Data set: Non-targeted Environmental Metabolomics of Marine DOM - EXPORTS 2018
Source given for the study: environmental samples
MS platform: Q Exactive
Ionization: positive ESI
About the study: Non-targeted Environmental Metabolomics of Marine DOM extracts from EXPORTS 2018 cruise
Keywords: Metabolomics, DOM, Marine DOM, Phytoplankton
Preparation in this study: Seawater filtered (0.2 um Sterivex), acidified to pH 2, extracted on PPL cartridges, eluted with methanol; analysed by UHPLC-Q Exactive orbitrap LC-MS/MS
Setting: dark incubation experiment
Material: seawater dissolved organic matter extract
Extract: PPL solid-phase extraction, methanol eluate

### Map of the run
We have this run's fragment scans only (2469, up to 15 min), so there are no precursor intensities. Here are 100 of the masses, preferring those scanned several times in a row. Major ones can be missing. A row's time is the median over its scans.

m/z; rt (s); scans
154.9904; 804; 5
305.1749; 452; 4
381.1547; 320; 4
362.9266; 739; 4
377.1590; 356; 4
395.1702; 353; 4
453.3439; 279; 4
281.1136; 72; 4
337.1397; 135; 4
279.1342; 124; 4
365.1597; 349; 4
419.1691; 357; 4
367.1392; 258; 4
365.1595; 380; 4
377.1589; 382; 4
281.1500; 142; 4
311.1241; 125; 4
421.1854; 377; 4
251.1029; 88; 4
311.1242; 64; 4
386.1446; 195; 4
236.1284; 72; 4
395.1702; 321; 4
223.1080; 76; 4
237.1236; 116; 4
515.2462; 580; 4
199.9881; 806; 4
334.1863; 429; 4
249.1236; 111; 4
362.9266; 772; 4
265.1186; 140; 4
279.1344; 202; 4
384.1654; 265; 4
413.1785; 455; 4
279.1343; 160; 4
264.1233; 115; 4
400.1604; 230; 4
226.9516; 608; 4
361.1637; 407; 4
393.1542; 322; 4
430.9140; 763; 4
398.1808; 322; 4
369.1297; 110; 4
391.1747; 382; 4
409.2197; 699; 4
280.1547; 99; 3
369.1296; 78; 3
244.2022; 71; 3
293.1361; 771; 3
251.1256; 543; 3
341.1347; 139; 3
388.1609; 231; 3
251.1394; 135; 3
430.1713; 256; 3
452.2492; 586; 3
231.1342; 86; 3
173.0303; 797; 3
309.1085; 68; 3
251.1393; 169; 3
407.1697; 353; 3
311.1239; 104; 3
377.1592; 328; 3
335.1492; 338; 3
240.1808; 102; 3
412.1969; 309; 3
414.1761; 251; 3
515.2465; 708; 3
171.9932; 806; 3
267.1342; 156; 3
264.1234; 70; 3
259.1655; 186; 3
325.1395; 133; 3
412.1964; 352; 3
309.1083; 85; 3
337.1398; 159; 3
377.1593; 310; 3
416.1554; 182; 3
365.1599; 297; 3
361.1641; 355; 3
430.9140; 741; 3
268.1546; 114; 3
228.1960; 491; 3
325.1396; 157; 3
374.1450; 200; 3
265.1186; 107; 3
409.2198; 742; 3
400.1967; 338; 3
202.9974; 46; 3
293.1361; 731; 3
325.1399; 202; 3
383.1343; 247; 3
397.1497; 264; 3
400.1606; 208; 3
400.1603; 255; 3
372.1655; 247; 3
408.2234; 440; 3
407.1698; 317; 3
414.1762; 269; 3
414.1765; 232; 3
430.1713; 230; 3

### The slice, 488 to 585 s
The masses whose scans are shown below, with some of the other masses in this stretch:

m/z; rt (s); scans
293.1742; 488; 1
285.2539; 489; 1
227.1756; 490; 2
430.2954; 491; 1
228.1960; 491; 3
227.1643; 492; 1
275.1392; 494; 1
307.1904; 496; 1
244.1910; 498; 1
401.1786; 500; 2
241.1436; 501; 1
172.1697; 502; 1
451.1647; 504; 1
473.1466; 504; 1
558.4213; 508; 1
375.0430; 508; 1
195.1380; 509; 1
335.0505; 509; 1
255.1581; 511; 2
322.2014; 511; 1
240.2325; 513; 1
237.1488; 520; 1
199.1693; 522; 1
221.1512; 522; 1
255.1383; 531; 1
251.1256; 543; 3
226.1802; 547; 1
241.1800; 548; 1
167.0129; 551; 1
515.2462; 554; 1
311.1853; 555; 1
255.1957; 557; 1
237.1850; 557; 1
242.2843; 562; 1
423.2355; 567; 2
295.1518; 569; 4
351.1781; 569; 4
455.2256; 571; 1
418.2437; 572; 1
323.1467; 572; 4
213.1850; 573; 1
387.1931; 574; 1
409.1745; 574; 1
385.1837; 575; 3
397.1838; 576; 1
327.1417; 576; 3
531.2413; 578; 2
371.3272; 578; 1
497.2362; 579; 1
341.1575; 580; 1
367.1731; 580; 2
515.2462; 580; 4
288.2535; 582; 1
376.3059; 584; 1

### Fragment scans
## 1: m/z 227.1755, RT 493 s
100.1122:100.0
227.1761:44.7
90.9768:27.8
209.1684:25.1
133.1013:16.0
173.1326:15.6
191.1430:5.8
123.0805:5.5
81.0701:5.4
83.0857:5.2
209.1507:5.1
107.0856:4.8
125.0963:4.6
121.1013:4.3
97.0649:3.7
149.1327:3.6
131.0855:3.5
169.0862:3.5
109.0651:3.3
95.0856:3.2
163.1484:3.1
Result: Assigned ions: 133.1013 C10H13+, 100.1122 C6H14N+, 81.0701 C6H9+. Ion C12H23N2O2+, likely [M+H]+ of C12H22N2O2; structure open.
Chance of each structure for C12H22N2O2 [M+H]+:
- 1,8-diazacyclotetradecane-2,7-dione, O=C1CCCCC(=O)NCCCCCCN1, p=46%
- other, p=54%

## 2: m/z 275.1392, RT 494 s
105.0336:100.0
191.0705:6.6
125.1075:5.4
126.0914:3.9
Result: Assigned product ions: 191.0705 C11H11O3+, 105.0336 C7H5O+. Tentative composition C15H19N2O3+.

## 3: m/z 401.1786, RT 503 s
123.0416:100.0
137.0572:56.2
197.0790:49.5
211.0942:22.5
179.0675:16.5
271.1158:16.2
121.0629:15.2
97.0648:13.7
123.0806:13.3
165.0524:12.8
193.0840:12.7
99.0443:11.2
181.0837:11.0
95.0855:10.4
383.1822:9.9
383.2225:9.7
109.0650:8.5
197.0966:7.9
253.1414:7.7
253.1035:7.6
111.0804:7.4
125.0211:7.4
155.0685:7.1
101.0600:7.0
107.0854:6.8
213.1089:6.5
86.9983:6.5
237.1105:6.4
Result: Peaks explained: 197.0790 C8H14NaO4+, 137.0572 C6H10NaO2+, 123.0416 C5H8NaO2+. Ion C17H30NaO9+, likely [M+Na]+ of C17H30O9; structure open.

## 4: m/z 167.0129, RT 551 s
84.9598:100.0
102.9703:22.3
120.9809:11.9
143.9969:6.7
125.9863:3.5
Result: Likely inorganic or metal-containing ion.

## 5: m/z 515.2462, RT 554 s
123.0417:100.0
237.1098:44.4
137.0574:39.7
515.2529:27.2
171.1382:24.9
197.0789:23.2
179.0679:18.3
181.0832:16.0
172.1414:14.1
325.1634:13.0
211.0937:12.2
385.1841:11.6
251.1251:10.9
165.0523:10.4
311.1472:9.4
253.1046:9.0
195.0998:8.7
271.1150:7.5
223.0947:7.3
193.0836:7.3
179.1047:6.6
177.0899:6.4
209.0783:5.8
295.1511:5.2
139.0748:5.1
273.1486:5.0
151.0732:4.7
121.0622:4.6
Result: Ion C23H40NaO11+, likely [M+Na]+ of C23H40O11; structure open. A better scan would help confirm this.

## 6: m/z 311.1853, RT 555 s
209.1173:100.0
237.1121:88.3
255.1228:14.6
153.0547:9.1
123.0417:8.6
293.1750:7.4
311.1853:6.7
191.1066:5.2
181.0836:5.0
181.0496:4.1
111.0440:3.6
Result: Losses from the precursor: C4H8 to 255.1228. Peaks explained: 293.1750 C17H25O4+, 255.1228 C13H19O5+, 237.1121 C13H17O4+, 209.1173 C12H17O3+, 191.1066 C12H15O2+, 153.0547 C8H9O3+. Ion C17H27O5+, likely [M+H]+ of C17H26O5; structure open.

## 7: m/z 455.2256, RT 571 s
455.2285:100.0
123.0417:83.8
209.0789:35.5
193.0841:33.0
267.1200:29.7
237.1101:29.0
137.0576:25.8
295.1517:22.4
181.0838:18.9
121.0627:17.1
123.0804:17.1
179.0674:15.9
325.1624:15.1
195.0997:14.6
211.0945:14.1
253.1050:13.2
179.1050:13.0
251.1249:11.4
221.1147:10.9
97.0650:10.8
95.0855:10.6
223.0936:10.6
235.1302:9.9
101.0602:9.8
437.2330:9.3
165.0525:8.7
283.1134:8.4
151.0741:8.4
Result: Small ions: 101.0602 C5H9O2+, 97.0650 C6H9O+, 95.0855 C7H11+. Candidate ion formulas, none certain: C21H36NaO9+, score 0.36. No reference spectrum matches.

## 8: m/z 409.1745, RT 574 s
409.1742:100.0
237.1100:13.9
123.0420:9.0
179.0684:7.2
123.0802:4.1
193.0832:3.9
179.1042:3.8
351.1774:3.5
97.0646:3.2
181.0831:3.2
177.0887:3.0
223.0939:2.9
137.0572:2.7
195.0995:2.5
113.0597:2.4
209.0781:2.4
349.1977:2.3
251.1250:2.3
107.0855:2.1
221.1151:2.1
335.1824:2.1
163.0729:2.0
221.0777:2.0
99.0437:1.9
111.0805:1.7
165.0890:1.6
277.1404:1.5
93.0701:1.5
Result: Tentative composition C21H26N2NaO5+. Another ion of the same compound would help confirm this.

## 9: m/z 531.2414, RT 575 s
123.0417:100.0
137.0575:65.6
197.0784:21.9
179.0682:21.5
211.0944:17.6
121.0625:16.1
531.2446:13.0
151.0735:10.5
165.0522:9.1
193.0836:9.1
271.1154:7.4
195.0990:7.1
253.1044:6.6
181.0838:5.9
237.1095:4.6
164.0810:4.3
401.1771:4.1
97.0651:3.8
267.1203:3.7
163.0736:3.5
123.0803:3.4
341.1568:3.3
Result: Candidate ion formulas, none certain: C23H40NaO12+, score 0.22. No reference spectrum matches.

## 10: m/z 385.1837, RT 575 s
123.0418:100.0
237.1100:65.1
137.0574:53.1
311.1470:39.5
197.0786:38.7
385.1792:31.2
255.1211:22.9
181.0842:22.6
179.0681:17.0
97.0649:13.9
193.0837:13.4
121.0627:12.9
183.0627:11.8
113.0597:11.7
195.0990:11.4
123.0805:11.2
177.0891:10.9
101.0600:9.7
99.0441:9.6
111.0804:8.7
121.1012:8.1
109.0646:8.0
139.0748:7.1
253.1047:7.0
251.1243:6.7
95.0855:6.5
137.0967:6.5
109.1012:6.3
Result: Assigned product ions: 237.1100 C11H18NaO4+, 137.0574 C6H10NaO2+, 123.0418 C5H8NaO2+. Tentative composition C17H30NaO8+.

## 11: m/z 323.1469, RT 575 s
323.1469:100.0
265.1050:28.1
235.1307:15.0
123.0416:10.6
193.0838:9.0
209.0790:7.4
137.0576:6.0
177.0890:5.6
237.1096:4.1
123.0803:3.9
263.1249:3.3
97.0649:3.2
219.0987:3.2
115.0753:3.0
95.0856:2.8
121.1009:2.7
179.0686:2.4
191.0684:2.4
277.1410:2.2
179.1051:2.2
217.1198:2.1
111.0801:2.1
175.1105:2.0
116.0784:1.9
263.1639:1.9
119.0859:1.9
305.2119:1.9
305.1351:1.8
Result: Losses from the precursor: C2H4O2 to 263.1249, C6H10O4 to 177.0890. Fragments: 265.1050 C12H18NaO5+, 235.1307 C12H20NaO3+, 193.0838 C9H14NaO3+, 123.0416 C5H8NaO2+. Ion C15H24NaO6+, likely [M+Na]+ of C15H24O6; structure open.

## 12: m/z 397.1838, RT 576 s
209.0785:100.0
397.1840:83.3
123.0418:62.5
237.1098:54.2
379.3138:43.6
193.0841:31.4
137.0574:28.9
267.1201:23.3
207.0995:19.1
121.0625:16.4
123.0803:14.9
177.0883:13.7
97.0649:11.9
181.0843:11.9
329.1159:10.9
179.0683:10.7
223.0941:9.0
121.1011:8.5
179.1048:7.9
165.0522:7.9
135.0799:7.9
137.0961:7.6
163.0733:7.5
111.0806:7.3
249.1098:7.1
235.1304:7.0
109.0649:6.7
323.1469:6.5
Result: Assigned ions: 267.1201 C12H20NaO5+, 237.1098 C11H18NaO4+, 209.0785 C9H14NaO4+, 193.0841 C9H14NaO3+, 137.0574 C6H10NaO2+, 123.0418 C5H8NaO2+. Ion C18H30NaO8+, likely [M+Na]+ of C18H30O8; structure open.

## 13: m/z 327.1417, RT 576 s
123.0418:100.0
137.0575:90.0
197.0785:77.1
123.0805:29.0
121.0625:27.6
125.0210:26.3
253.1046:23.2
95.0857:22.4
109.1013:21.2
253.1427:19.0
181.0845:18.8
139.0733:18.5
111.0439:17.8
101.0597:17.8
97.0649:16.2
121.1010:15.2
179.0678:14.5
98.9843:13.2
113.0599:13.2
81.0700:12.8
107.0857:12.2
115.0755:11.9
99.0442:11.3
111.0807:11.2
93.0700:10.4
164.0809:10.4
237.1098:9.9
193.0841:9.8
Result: Losses from the precursor: C6H10O4 to 181.0845. Small ions: 111.0439 C6H7O2+, 109.1013 C8H13+, 101.0597 C5H9O2+, 97.0649 C6H9O+, 95.0857 C7H11+. Candidate ion formulas, none certain: C14H24NaO7+, score 0.23. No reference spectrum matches.

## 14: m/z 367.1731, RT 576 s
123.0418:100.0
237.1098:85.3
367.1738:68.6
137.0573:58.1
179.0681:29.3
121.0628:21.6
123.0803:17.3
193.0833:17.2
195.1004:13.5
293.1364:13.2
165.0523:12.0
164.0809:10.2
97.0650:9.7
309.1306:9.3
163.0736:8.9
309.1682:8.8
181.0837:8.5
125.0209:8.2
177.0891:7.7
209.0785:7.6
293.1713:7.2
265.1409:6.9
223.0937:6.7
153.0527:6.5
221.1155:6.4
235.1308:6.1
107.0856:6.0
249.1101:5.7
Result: Assigned ions: 237.1098 C11H18NaO4+, 193.0833 C9H14NaO3+, 179.0681 C8H12NaO3+, 137.0573 C6H10NaO2+, 123.0418 C5H8NaO2+, 121.0628 C6H10NaO+. Ion C17H28NaO7+, likely [M+Na]+ of C17H28O7; structure open.

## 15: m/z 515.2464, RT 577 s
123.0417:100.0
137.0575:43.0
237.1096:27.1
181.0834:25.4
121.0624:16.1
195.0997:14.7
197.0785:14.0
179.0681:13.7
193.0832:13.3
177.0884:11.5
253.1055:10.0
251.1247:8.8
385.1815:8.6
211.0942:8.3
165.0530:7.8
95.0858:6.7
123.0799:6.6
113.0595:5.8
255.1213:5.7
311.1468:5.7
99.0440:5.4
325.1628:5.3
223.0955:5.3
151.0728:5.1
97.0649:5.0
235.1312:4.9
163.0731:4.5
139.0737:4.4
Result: Peaks explained: 237.1096 C11H18NaO4+, 181.0834 C8H14NaO3+, 137.0575 C6H10NaO2+, 123.0417 C5H8NaO2+. Ion C23H40NaO11+, likely [M+Na]+ of C23H40O11; structure open.

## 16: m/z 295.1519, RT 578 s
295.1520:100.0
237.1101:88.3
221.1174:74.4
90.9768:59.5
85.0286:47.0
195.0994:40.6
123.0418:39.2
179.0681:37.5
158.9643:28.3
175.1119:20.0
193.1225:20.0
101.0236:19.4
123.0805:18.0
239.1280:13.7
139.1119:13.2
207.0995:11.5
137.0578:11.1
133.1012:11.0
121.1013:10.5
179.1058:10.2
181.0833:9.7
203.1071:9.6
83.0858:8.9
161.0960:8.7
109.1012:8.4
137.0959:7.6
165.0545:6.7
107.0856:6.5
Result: Tentative composition C12H19N6O3+. This spectrum alone may not be enough to confirm it.
Chance of each structure for C12H18N6O3 [M+H]+:
- Puromycin aminonucleoside, CN(C)c1ncnc2c1ncn2C1OC(CO)C(N)C1O, p=44%
- CN(C)c1ncnc2c1ncn2C1OC(CO)C(O)C1N, p=3%
- other, p=53%

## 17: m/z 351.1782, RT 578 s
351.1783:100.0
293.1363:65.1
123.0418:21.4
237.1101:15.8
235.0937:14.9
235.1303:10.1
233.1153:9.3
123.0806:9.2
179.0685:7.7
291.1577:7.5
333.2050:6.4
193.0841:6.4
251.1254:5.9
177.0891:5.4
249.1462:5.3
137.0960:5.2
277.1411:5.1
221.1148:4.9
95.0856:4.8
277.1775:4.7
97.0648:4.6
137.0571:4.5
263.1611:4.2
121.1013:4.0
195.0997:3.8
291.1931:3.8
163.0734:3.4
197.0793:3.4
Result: Losses from the precursor: C2H4O2 to 291.1577. Peaks explained: 293.1363 C14H22NaO5+, 237.1101 C11H18NaO4+, 235.0937 C11H16NaO4+, 123.0418 C5H8NaO2+. Ion C17H28NaO6+, likely [M+Na]+ of C17H28O6; structure open.

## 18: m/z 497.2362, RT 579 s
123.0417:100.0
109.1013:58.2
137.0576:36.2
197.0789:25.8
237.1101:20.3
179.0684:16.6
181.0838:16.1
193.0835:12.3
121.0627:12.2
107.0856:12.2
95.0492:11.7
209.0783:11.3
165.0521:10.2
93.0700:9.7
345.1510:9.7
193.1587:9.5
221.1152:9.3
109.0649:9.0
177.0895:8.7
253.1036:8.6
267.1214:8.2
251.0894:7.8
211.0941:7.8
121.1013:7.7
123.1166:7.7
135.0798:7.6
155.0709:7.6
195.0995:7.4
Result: Fragments: 137.0576 C6H10NaO2+, 123.0417 C5H8NaO2+, 109.1013 C8H13+. Tentative composition C23H38NaO10+.

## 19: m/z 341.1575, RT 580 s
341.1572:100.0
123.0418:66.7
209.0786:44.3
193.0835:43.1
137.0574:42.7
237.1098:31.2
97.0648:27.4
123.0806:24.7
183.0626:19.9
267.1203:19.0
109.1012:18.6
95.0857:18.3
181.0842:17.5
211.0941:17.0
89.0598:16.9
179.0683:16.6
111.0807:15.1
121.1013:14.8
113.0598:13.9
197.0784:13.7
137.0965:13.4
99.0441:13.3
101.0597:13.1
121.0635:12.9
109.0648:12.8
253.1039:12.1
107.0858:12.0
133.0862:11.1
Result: Fragments: 209.0786 C9H14NaO4+, 123.0418 C5H8NaO2+. Ion C15H26NaO7+, likely [M+Na]+ of C15H26O7; structure open.

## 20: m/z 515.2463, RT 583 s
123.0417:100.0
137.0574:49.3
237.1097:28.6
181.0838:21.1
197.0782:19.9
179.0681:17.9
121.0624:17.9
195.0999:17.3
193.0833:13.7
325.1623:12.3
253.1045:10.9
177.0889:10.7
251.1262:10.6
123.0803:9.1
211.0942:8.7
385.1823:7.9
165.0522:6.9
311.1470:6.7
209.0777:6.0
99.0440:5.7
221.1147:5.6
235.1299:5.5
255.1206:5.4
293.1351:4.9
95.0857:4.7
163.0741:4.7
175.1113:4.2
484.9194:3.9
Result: Assigned product ions: 237.1097 C11H18NaO4+, 197.0782 C8H14NaO4+, 181.0838 C8H14NaO3+, 179.0681 C8H12NaO3+, 137.0574 C6H10NaO2+, 123.0417 C5H8NaO2+. Ion C23H40NaO11+, likely [M+Na]+ of C23H40O11; structure open.

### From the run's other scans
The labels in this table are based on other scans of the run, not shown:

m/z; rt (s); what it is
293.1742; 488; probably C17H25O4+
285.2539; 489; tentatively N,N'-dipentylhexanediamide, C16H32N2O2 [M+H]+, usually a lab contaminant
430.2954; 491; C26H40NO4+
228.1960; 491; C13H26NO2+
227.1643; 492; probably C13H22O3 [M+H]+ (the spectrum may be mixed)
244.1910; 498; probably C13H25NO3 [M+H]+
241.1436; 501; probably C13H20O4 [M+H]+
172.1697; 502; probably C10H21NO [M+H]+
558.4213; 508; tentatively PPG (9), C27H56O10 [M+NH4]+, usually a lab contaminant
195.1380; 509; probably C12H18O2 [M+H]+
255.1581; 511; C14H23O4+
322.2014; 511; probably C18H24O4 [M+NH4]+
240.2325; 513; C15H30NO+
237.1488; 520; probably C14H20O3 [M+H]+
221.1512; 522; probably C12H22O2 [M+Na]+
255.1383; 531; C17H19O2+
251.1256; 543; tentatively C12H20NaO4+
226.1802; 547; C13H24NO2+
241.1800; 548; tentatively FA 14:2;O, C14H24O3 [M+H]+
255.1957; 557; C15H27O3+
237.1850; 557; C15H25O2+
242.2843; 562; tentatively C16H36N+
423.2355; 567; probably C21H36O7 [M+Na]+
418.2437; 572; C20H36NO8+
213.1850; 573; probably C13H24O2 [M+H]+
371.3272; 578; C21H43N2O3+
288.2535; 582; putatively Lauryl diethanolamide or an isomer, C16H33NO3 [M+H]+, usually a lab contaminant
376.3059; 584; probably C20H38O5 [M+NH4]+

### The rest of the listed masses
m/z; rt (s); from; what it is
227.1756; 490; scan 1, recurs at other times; probably C12H22N2O2 [M+H]+ (perhaps background, or a peak's tail)
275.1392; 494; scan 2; tentatively C15H19N2O3+
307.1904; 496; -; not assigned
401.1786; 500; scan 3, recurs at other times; probably C17H30O9 [M+Na]+ (perhaps background, or a peak's tail)
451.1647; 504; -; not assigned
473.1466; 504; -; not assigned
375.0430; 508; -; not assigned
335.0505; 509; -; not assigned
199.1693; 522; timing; probably [M+H]+ of the molecule that gives 221.1512 (C12H22O2)
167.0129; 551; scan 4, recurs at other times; probably an inorganic or metal-containing ion (perhaps background, or a peak's tail)
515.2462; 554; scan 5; probably C23H40O11 [M+Na]+
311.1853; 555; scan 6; probably C17H26O5 [M+H]+
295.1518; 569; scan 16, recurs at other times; tentatively C12H19N6O3+ (perhaps background, or a peak's tail)
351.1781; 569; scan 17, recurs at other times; probably C17H28O6 [M+Na]+ (perhaps background, or a peak's tail)
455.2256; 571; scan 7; not assigned
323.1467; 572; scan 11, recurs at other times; probably C15H24O6 [M+Na]+ (perhaps background, or a peak's tail)
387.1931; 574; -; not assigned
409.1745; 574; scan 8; tentatively C21H26N2NaO5+
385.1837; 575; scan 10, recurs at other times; tentatively C17H30NaO8+ (perhaps background, or a peak's tail)
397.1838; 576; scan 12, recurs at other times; probably C18H30O8 [M+Na]+ (perhaps background, or a peak's tail)
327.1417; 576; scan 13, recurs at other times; not assigned (perhaps background, or a peak's tail)
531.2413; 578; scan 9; not assigned
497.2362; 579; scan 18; tentatively C23H38NaO10+
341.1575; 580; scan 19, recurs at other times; probably C15H26O7 [M+Na]+ (perhaps background, or a peak's tail)
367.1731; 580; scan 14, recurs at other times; probably C17H28O7 [M+Na]+ (perhaps background, or a peak's tail)
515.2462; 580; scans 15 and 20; probably C23H40O11 [M+Na]+

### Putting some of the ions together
- At 522 s, 2 masses probably come from one molecule, C12H22O2: 221.1512 [M+Na]+ and 199.1693 [M+H]+.